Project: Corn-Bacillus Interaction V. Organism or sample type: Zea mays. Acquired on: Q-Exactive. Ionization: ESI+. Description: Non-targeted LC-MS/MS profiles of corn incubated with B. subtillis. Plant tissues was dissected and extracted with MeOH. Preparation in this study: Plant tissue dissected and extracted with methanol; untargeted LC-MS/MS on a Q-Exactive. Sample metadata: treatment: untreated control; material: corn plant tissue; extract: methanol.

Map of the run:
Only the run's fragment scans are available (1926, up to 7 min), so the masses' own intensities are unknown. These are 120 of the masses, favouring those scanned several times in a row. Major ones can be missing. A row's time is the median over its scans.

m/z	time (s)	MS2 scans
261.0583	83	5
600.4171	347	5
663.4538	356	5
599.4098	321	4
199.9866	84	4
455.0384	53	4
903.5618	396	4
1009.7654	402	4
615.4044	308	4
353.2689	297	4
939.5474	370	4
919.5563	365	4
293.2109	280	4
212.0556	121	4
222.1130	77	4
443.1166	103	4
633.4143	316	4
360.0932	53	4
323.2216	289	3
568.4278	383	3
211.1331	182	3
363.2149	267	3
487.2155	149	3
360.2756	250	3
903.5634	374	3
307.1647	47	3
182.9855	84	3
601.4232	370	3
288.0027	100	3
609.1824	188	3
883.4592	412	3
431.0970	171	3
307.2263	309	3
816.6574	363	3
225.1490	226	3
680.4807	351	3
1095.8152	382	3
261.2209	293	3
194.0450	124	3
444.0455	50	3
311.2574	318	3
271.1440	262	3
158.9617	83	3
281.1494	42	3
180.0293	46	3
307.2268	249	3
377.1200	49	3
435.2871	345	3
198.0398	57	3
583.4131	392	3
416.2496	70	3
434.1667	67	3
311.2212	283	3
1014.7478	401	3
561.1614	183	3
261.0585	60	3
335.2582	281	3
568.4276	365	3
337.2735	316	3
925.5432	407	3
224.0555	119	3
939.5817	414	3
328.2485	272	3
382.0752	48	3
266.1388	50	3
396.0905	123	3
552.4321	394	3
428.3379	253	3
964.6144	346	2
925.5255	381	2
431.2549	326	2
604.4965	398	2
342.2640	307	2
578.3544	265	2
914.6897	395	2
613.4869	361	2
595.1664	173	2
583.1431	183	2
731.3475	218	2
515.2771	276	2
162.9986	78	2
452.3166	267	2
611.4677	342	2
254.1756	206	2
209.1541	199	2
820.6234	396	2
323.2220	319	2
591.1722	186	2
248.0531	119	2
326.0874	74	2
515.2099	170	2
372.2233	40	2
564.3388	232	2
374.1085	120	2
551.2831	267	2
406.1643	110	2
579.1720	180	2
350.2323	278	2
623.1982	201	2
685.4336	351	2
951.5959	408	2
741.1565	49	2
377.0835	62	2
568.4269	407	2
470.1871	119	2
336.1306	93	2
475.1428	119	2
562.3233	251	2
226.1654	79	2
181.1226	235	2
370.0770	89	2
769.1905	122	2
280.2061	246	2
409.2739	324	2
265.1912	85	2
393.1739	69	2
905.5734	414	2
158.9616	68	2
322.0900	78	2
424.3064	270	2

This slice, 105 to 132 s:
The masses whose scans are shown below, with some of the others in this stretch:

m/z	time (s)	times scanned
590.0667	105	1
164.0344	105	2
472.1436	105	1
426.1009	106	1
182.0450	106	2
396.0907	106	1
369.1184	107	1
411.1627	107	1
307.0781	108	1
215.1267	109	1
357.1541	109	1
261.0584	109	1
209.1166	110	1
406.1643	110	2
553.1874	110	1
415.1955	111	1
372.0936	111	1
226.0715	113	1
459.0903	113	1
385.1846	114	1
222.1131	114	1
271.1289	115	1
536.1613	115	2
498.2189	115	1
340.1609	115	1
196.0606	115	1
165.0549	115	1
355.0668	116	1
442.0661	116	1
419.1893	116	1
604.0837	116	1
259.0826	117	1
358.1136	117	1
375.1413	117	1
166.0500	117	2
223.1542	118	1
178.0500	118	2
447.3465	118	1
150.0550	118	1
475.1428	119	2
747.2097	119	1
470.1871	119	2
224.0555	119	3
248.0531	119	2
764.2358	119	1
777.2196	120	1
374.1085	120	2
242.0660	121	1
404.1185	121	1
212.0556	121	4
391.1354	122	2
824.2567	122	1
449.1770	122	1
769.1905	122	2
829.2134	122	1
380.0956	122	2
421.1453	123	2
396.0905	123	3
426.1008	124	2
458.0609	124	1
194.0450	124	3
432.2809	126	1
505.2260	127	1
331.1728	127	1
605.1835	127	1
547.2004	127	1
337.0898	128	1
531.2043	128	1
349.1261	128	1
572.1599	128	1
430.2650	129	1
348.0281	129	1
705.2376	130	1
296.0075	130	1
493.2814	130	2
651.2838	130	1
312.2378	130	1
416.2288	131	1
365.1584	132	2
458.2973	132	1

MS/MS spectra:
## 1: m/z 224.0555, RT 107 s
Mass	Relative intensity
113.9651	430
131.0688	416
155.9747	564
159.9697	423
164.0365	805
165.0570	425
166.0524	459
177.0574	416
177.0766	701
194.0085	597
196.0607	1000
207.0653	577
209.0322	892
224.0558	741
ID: Ion formula C10H10NO5+; adduct and structure open. This scan alone may not settle the call. Some main peaks are unassigned, so the spectrum may be mixed.

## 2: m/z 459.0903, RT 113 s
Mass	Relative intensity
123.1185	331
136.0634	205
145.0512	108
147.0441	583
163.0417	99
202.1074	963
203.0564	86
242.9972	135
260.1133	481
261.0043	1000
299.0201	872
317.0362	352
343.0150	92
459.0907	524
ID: Tentative composition C17H24KO12+. This ion alone may not settle the call. Some main peaks are unassigned, so the spectrum may be mixed.

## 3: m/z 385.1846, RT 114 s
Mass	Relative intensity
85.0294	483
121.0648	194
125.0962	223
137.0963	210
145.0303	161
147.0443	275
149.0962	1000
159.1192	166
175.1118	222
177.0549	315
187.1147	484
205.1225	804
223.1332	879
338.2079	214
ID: Likely formula C19H28O8 ([M+H]+, ion C19H29O8+). (p = 0.86).
Peak assignments: 223.1332 C13H19O3+ | 205.1225 C13H17O2+ | 177.0549 C10H9O3+ | 175.1118 C12H15O+ | 149.0962 C10H13O+ | 147.0443 C9H7O2+ | 137.0963 C9H13O+ | 125.0962 C8H13O+ | 121.0648 C8H9O+ | 85.0294 C4H5O2+

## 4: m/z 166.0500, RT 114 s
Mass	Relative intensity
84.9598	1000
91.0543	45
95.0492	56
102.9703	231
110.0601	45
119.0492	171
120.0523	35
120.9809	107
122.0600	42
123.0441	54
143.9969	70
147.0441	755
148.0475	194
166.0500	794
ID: Ion formula C8H8NO3+; adduct and structure open. Possibly formed in the source. Some main peaks are unassigned, so the spectrum may be mixed.

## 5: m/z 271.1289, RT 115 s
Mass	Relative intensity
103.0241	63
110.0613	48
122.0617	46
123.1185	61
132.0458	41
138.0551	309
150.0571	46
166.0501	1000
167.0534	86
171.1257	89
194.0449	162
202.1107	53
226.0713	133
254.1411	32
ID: Tentative composition C12H19N2O5+. (p = 0.52).
Chance of each structure for C12H15NO5 [M+NH4]+: CCOC1Oc2cc(OC)ccc2N(OC)C1=O (in silico), p=11% | none of these, p=89%
Peak assignments: 226.0713 C10H12NO5+ (C2H7N lost) | 194.0449 C9H8NO4+ | 166.0501 C8H8NO3+ | 138.0551 C7H8NO2+

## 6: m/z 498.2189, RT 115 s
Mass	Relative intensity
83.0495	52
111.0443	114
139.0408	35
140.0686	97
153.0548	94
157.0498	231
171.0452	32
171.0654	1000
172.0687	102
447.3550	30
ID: Likely formula C20H32O13 ([M+NH4]+, ion C20H36NO13+). (p = 0.83).
Peak assignments: 171.0654 C8H11O4+ | 157.0498 C7H9O4+ | 153.0548 C8H9O3+ | 111.0443 C6H7O2+ | 83.0495 C5H7O+

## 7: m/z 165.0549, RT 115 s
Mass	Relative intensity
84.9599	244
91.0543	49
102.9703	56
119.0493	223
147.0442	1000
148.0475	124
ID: Ion formula C9H9O3+; adduct and structure open. This scan alone may not settle the call. (p = 0.98).
Peak assignments: 147.0442 C9H7O2+ (H2O lost) | 119.0493 C8H7O+ (CH2O2 lost) | 91.0543 C7H7+ (C2H2O3 lost)

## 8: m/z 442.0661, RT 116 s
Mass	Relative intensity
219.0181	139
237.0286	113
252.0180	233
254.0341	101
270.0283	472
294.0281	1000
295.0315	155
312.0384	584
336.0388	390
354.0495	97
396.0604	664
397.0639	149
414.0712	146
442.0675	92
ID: Precursor loses CO to 414.0712, CH2O2 to 396.0604. Formula: undetermined. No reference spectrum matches.

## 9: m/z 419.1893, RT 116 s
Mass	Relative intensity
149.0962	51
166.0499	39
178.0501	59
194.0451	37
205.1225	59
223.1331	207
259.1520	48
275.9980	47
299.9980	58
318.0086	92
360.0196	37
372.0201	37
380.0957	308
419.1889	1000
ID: Small ions: 149.0962 C10H13O+. Formula: undetermined. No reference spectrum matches.

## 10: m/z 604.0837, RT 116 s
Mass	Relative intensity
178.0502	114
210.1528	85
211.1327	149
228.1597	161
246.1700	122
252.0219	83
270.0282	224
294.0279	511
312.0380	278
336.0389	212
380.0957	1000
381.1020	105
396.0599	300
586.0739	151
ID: Precursor loses H2O to 586.0739. Formula candidates: C19H28NO17P2+, score 0.34; C24H24NNaO14P+, score 0.21. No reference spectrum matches.

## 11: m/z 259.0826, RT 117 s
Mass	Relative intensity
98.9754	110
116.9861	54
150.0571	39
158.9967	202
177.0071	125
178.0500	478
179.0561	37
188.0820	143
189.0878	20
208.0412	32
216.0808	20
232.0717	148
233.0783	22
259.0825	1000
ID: Likely formula C12H10N4O3 ([M+H]+, ion C12H11N4O3+). This scan alone may not settle the call. (p = 0.91).
Chance of each structure for C12H10N4O3 [M+H]+: 8-methoxy-7-methyl-1H-benzo[g]pteridine-2,4-dione, COc1cc2nc3[nH]c(=O)[nH]c(=O)c3nc2cc1C, p=9% | 11-hydroxylumichrome, Cc1cc2nc3[nH]c(=O)[nH]c(=O)c3nc2cc1CO, p=6% | none of these, p=85%
Peak assignments: 259.0825 precursor | 232.0717 C11H10N3O3+ (HCN lost) | 188.0820 C10H10N3O+ (C2HNO2 lost) | 178.0500 C9H8NO3+ (C3H3N3 lost)

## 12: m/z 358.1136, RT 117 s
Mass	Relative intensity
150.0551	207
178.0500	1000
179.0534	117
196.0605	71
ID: Likely HMBOA + O-Hex, COc1ccc2c(c1)OC(OC1OC(CO)C(O)C(O)C1O)C(=O)N2 or a close isomer (C15H19NO9, [M+H]+). (p = 0.75).
Peak assignments: 196.0605 C9H10NO4+ | 178.0500 C9H8NO3+ | 150.0551 C8H8NO2+

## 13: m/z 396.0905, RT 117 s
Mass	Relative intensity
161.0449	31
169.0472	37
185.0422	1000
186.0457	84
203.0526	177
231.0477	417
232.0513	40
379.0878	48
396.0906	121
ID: Likely DIMBOA + O-Hex, COc1ccc2c(c1)OC(OC1OC(CO)C(O)C(O)C1O)C(=O)N2O or a close isomer (C15H19NO10, [M+Na]+). (p = 0.86).
Peak assignments: 396.0906 precursor | 231.0477 C7H12NaO7+ | 203.0526 C6H12NaO6+ | 185.0422 C6H10NaO5+

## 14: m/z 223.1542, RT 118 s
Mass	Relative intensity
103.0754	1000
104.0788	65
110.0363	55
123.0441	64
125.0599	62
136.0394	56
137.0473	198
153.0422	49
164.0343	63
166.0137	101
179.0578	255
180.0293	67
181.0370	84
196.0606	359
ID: Likely Tetraglyme, COCCOCCOCCOCCOC or a close isomer (C10H22O5, [M+H]+). (p = 0.78).
Chance of each structure for C10H22O5 [M+H]+: Tetraglyme, COCCOCCOCCOCCOC, p=49% | none of these, p=51%
Peak assignments: 125.0599 C7H9O2+ | 103.0754 C5H11O2+

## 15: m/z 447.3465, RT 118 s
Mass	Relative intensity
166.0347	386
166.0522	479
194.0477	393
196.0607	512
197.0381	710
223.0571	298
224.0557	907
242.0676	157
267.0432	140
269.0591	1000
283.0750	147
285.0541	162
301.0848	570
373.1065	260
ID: Tentative composition C28H47O4+. This scan alone may not settle the call. Some main peaks are unassigned, so the spectrum may be mixed.

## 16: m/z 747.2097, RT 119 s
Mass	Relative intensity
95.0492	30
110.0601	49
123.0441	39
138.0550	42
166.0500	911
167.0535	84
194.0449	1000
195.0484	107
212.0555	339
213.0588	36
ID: Tentative composition C30H39N2O20+. (p = 0.88).
Peak assignments: 212.0555 C9H10NO5+ | 194.0449 C9H8NO4+ | 166.0500 C8H8NO3+ | 138.0550 C7H8NO2+ | 110.0601 C6H8NO+

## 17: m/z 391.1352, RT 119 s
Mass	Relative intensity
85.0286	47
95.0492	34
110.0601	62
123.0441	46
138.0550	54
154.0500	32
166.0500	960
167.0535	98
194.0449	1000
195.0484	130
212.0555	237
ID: Comes out with scan 13, and together they fit one molecule, C15H19NO10, as [M+Na]+ there and [M+NH4]+ here. [M+NH4]+ of C15H19NO10: DIMBOA + O-Hex, COc1ccc2c(c1)OC(OC1OC(CO)C(O)C(O)C1O)C(=O)N2O, or an isomer much like it. (p = 0.90). Class: Organooxygen compounds.
Peak assignments: 212.0555 C9H10NO5+ | 194.0449 C9H8NO4+ | 166.0500 C8H8NO3+ | 138.0550 C7H8NO2+ | 123.0441 C7H7O2+ | 110.0601 C6H8NO+ | 85.0286 C4H5O2+

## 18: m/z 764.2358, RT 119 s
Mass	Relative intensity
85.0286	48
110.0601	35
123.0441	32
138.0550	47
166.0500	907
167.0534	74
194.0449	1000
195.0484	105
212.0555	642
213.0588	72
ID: Tentative composition C30H42N3O20+. This ion alone may not settle the call. (p = 0.65).
Peak assignments: 212.0555 C9H10NO5+ | 194.0449 C9H8NO4+ | 166.0500 C8H8NO3+ | 138.0550 C7H8NO2+ | 85.0286 C4H5O2+

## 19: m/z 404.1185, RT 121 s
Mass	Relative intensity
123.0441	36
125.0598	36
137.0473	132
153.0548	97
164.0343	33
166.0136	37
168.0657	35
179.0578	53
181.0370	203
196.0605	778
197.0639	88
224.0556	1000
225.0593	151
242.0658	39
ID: Tentatively COc1ccc2c(c1OC)OC(OC1OC(CO)C(O)C(O)C1O)C(=O)N2O or a related isomer (C16H21NO11, [M+H]+). (p = 0.58).
Peak assignments: 224.0556 C10H10NO5+ | 196.0605 C9H10NO4+ | 181.0370 C8H7NO4+• | 153.0548 C8H9O3+ | 137.0473 C7H7NO2+•

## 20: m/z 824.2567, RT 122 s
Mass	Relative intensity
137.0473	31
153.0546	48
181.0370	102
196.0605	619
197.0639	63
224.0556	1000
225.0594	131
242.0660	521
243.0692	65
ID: Appears at about the same time as scan 19, and the two masses fit one molecule, C16H21NO11, as [M+H]+ there and [2M+NH4]+ here. So this ion is probably C32H46N3O22+.
Peak assignments: 242.0660 C10H12NO6+ | 224.0556 C10H10NO5+ | 196.0605 C9H10NO4+ | 181.0370 C8H7NO4+• | 153.0546 C8H9O3+

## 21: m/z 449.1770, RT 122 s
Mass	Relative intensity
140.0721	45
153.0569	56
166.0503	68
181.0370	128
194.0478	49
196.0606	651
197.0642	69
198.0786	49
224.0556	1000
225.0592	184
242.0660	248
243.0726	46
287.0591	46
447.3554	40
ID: Likely formula C18H25NO11 ([M+NH4]+, ion C18H29N2O11+). (p = 0.74).
Peak assignments: 243.0726 C7H15O9+ | 242.0660 C10H12NO6+ | 224.0556 C10H10NO5+ | 196.0606 C9H10NO4+ | 181.0370 C8H7NO4+• | 166.0503 C8H8NO3+

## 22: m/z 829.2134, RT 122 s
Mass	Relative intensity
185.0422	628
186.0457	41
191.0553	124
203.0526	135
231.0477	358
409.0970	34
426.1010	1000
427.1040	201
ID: Elutes with scan 19, and the two masses fit one molecule, C16H21NO11, as [M+H]+ there and [2M+Na]+ here. So this ion is probably C32H42N2NaO22+.
Peak assignments: 426.1010 C16H21NNaO11+ | 231.0477 C7H12NaO7+ | 203.0526 C6H12NaO6+ | 191.0553 C7H11O6+ | 185.0422 C6H10NaO5+

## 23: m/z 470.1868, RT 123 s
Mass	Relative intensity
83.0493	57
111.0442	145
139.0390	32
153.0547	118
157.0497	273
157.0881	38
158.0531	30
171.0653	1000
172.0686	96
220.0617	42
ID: Likely formula C18H28O13 ([M+NH4]+, ion C18H32NO13+). (p = 0.90).
Peak assignments: 220.0617 C11H10NO4+ | 171.0653 C8H11O4+ | 157.0497 C7H9O4+ | 153.0547 C8H9O3+ | 111.0442 C6H7O2+ | 83.0493 C5H7O+

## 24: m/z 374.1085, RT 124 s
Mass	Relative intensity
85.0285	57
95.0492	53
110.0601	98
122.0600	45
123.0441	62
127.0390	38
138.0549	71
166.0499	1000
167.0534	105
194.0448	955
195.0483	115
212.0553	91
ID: Appears at about the same time as scan 13, and together they fit one molecule, C15H19NO10, as [M+Na]+ there and [M+H]+ here. C15H19NO10, [M+H]+: DIMBOA + O-Hex or an isomer (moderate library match). COc1ccc2c(c1)OC(OC1OC(CO)C(O)C(O)C1O)C(=O)N2O.
Peak assignments: 212.0553 C9H10NO5+ | 194.0448 C9H8NO4+ | 166.0499 C8H8NO3+ | 138.0549 C7H8NO2+ | 122.0600 C7H8NO+ | 110.0601 C6H8NO+ | 95.0492 C6H7O+ | 85.0285 C4H5O2+

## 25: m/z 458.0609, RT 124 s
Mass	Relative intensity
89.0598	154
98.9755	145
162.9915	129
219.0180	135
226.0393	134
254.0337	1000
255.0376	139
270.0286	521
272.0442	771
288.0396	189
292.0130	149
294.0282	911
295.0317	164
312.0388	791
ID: Small ions: 89.0598 C4H9O2+. Formula candidates: C14H22NO12P2+, score 0.08. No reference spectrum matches.

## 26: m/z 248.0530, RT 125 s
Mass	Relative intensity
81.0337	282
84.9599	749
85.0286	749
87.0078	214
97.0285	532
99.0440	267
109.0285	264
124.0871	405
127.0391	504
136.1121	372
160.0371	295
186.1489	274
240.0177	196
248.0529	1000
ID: Likely formula C10H11NO5 ([M+Na]+, ion C10H11NNaO5+). This scan alone may not settle the call. (p = 0.77).
Peak assignments: 248.0529 precursor | 160.0371 C7H7NNaO2+ (C3H4O3 lost) | 127.0391 C6H7O3+ | 109.0285 C6H5O2+ | 99.0440 C5H7O2+ | 97.0285 C5H5O2+ | 87.0078 C3H3O3+ | 85.0286 C4H5O2+ | 81.0337 C5H5O+

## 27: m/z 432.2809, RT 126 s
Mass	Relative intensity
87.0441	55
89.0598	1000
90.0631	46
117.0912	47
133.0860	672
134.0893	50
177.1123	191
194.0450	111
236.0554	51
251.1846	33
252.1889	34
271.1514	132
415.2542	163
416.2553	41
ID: [M+NH4]+ of C18H38O10, probably Nonaethylene glycol, OCCOCCOCCOCCOCCOCCOCCOCCOCCO. (p = 0.86).
Chance of each structure for C18H38O10 [M+NH4]+: Nonaethylene glycol, OCCOCCOCCOCCOCCOCCOCCOCCOCCO, p=86% | none of these, p=14%
Peak assignments: 415.2542 C18H39O10+ (NH3 lost) | 177.1123 C8H17O4+ from *CCOCCOCCOCCO | 133.0860 C6H13O3+ from *CCOCCOCCO | 117.0912 C6H13O2+ | 89.0598 C4H9O2+ from *CCOCCO | 87.0441 C4H7O2+

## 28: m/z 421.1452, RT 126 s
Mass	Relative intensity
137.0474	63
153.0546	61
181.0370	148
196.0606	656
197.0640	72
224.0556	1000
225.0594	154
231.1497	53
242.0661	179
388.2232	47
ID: Appears at about the same time as scan 19, and the two masses fit one molecule, C16H21NO11, as [M+H]+ there and [M+NH4]+ here. Likely COc1ccc2c(c1OC)OC(OC1OC(CO)C(O)C(O)C1O)C(=O)N2O or a close isomer (C16H21NO11, [M+NH4]+). (p = 0.72).
Peak assignments: 242.0661 C10H12NO6+ | 231.1497 C14H19N2O+ | 224.0556 C10H10NO5+ | 196.0606 C9H10NO4+ | 181.0370 C8H7NO4+• | 153.0546 C8H9O3+

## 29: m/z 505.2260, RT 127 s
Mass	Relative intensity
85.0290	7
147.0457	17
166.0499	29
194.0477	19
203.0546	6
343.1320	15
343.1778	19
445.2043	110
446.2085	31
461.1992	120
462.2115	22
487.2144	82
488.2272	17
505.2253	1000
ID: Precursor loses H2O to 487.2144, C2H4O2 to 445.2043. Small ions: 85.0290 C4H5O2+. Formula: undetermined. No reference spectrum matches.

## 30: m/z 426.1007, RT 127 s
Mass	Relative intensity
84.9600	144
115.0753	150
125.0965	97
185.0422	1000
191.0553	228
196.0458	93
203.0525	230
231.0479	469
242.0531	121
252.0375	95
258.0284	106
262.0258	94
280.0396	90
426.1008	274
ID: Appears at about the same time as scan 28, and together they fit one molecule, C16H21NO11, as [M+NH4]+ there and [M+Na]+ here. That would make the ion C16H21NNaO11+.
Chance of each structure for C16H21NO11 [M+Na]+: COc1ccc2c(c1OC)OC(OC1OC(CO)C(O)C(O)C1O)C(=O)N2O, p=38% | COc1ccc2c(c1)OC(O)(C1(O)C(O)OC(CO)C(O)C1O)C(=O)N2OC, p=4% | COc1cc2c(cc1OC)N(O)C(=O)C(OC1OC(CO)C(O)C(O)C1O)O2 (in silico), p=3% | COc1c(CO)ccc2c1OC(OC1OC(CO)C(O)C(O)C1O)C(=O)N2O, p=3% | none of these, p=52%
Peak assignments: 426.1008 precursor | 231.0479 C7H12NaO7+ | 203.0525 C6H12NaO6+ | 196.0458 C5H10NO7+ | 191.0553 C7H11O6+ | 185.0422 C6H10NaO5+ | 125.0965 C8H13O+ | 115.0753 C6H11O2+

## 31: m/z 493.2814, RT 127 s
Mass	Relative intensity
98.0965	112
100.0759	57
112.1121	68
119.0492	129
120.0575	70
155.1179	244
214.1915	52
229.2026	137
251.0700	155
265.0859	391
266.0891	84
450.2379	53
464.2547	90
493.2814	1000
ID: Tentatively O=C1C2c3cc(ccc3OC2c2ccc(O)cc2)C2CC(O)=NCCCN1CCCCNCCCN2 or a related isomer (C28H36N4O4, [M+H]+). (p = 0.52).
Chance of each structure for C28H36N4O4 [M+H]+: O=C1C2c3cc(ccc3OC2c2ccc(O)cc2)C2CC(O)=NCCCN1CCCCNCCCN2, p=35% | O=C1CC2NCCCNCCCCN(CCCN1)C(=O)C=Cc1ccc(O)c(c1)Oc1ccc2cc1, p=12% | O=C1CC2NCCCNCCCCN(CCCN1)C(=O)C1c3c(cccc32)OC1c1ccc(O)cc1, p=11% | O=C1CC2NCCCCNCCCN(CCCN1)C(=O)C1c3cc2ccc3OC1c1ccc(O)cc1, p=6% | none of these, p=36%
Peak assignments: 493.2814 precursor | 464.2547 C27H34N3O4+ (CH3N lost) | 450.2379 C26H32N3O4+ (C2H5N lost) | 265.0859 C17H13O3+ | 251.0700 C16H11O3+ | 229.2026 C11H25N4O+ | 214.1915 C11H24N3O+ | 155.1179 C8H15N2O+ | 120.0575 C8H8O+• | 119.0492 C8H7O+ | 112.1121 C7H14N+ | 100.0759 C5H10NO+ | 98.0965 C6H12N+

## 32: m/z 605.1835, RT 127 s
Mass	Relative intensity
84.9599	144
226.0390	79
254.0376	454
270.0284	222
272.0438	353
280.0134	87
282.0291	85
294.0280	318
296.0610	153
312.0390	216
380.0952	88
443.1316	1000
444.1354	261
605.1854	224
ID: Likely formula C27H34O14 ([M+Na]+, ion C27H34NaO14+). (p = 0.81).
Peak assignments: 605.1854 precursor | 443.1316 C21H24NaO9+

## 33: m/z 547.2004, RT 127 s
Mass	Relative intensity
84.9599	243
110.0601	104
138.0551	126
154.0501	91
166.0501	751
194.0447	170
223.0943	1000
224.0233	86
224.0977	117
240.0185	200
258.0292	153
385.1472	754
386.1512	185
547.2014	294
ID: Likely formula C22H36O14 ([M+Na]+, ion C22H36NaO14+). This scan alone may not settle the call. (p = 0.91).
Peak assignments: 547.2014 precursor | 385.1472 C16H26NaO9+ | 223.0943 C10H16NaO4+

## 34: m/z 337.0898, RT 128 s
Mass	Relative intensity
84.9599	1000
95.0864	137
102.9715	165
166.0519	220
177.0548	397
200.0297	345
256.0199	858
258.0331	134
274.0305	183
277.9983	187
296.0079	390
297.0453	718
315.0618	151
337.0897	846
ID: Likely formula C14H18O8 ([M+Na]+, ion C14H18NaO8+).

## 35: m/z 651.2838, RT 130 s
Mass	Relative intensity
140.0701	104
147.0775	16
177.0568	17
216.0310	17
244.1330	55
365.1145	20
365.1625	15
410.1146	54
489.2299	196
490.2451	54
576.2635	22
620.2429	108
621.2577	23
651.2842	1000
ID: Precursor loses CH5N to 620.2429, C6H10O5 to 489.2299. Formula candidates: C40H40N2NaO5+, score 0.41. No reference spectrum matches.

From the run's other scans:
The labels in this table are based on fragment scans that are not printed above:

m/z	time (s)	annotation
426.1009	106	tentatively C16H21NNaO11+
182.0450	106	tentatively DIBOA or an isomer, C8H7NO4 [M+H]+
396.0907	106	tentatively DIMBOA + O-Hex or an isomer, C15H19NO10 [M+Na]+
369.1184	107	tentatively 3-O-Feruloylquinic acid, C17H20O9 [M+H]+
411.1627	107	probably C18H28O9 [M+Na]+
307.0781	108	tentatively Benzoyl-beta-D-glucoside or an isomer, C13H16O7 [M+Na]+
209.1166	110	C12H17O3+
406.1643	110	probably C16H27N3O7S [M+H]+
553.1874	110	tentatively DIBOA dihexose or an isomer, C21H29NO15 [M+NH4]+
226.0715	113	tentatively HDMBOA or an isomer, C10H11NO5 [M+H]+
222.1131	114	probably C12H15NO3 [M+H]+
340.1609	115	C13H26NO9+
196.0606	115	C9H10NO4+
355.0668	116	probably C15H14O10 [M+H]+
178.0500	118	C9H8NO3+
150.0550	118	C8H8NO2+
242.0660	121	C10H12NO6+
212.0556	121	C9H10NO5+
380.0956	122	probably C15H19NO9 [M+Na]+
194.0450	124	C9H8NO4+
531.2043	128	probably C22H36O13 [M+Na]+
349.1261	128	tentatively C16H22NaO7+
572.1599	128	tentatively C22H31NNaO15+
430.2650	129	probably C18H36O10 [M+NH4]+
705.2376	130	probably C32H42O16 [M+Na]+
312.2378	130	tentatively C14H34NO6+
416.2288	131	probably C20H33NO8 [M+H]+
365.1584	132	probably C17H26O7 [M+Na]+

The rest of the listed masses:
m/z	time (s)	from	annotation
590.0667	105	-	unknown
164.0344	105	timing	probably [M+H-H2O]+ of the molecule that gives 182.0450 (tentatively DIBOA or an isomer)
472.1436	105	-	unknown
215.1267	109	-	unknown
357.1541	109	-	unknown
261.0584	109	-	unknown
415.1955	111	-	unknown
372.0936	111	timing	probably [M+NH4]+ of the molecule that gives 355.0668 (C15H14O10)
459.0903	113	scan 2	tentatively C17H24KO12+ (the spectrum may be mixed)
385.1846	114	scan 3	probably C19H28O8 [M+H]+
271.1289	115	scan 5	tentatively C12H19N2O5+
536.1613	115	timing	probably [M+H]+ of the molecule that gives 553.1874 (tentatively DIBOA dihexose or an isomer)
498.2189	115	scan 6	probably C20H32O13 [M+NH4]+
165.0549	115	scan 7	probably C9H9O3+
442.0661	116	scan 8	unknown
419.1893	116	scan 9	unknown
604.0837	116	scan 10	unknown
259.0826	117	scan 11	probably C12H10N4O3 [M+H]+
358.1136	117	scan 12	likely HMBOA + O-Hex or an isomer, C15H19NO9 [M+H]+
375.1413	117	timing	probably [M+NH4]+ of the molecule that gives 358.1136 (likely HMBOA + O-Hex or an isomer)
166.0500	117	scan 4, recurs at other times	probably C8H8NO3+ (the spectrum may be mixed) (perhaps background, or a peak's tail)
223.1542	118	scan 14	likely Tetraglyme or an isomer, C10H22O5 [M+H]+, usually a lab contaminant
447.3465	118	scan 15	tentatively C28H47O4+ (the spectrum may be mixed)
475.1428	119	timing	probably [M+Na]+ of the molecule that gives 470.1871 (C18H28O13)
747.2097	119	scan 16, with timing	probably [2M+H]+ of the molecule that gives 391.1354 (DIMBOA + O-Hex or an isomer)
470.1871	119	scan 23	probably C18H28O13 [M+NH4]+
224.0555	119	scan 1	probably C10H10NO5+ (the spectrum may be mixed)
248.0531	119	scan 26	probably C10H11NO5 [M+Na]+
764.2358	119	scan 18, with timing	probably [2M+NH4]+ of the molecule that gives 391.1354 (DIMBOA + O-Hex or an isomer)
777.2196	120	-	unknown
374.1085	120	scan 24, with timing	probably [M+H]+ of the molecule that gives 391.1354 (DIMBOA + O-Hex or an isomer)
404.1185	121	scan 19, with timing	probably [M+H]+ of the molecule that gives 421.1453 (C16H21NO11)
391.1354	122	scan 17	DIMBOA + O-Hex or an isomer, C15H19NO10 [M+NH4]+
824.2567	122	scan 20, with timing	probably [2M+NH4]+ of the molecule that gives 421.1453 (C16H21NO11)
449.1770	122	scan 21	probably C18H25NO11 [M+NH4]+
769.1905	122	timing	probably [2M+Na]+ of the molecule that gives 391.1354 (DIMBOA + O-Hex or an isomer)
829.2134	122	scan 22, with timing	probably [2M+Na]+ of the molecule that gives 421.1453 (C16H21NO11)
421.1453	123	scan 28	likely COc1ccc2c(c1OC)OC(OC1OC(CO)C(O)C(O)C1O)C(=O)N2O or an isomer, C16H21NO11 [M+NH4]+
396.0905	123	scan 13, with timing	probably [M+Na]+ of the molecule that gives 391.1354 (DIMBOA + O-Hex or an isomer)
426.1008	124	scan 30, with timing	probably [M+Na]+ of the molecule that gives 421.1453 (C16H21NO11)
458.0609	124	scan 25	unknown
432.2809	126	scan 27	likely Nonaethylene glycol, C18H38O10 [M+NH4]+, usually a lab contaminant
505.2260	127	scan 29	unknown
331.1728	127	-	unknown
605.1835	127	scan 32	probably C27H34O14 [M+Na]+
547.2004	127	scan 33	probably C22H36O14 [M+Na]+
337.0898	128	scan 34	probably C14H18O8 [M+Na]+
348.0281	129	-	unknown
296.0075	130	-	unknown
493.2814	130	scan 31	tentatively O=C1C2c3cc(ccc3OC2c2ccc(O)cc2)C2CC(O)=NCCCN1CCCCNCCCN2 or an isomer, C28H36N4O4 [M+H]+
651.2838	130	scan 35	unknown
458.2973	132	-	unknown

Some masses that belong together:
- At 106 s, 2 masses probably come from one molecule, tentatively DIBOA or an isomer (C8H7NO4): 182.0450 [M+H]+ and 164.0344 [M+H-H2O]+.
- At 110 s, 2 masses probably come from one molecule, tentatively DIBOA dihexose or an isomer (C21H29NO15): 553.1874 [M+NH4]+ and 536.1613 [M+H]+.
- At 116 s, 2 masses probably come from one molecule, C15H14O10: 355.0668 [M+H]+ and 372.0936 [M+NH4]+.
- At 117 s, 2 masses probably come from one molecule, likely HMBOA + O-Hex or an isomer (C15H19NO9): 358.1136 [M+H]+ and 375.1413 [M+NH4]+.
- At 119 s, 2 masses probably come from one molecule, C18H28O13: 470.1871 [M+NH4]+ and 475.1428 [M+Na]+.
- At 122 s, 6 masses probably come from one molecule, DIMBOA + O-Hex or an isomer (C15H19NO10): 391.1354 [M+NH4]+, 374.1085 [M+H]+, 396.0905 [M+Na]+, 747.2097 [2M+H]+, 769.1905 [2M+Na]+ and 764.2358 [2M+NH4]+.
- At 123 s, 5 masses probably come from one molecule, likely COc1ccc2c(c1OC)OC(OC1OC(CO)C(O)C(O)C1O)C(=O)N2O or an isomer (C16H21NO11): 421.1453 [M+NH4]+, 404.1185 [M+H]+, 426.1008 [M+Na]+, 829.2134 [2M+Na]+ and 824.2567 [2M+NH4]+.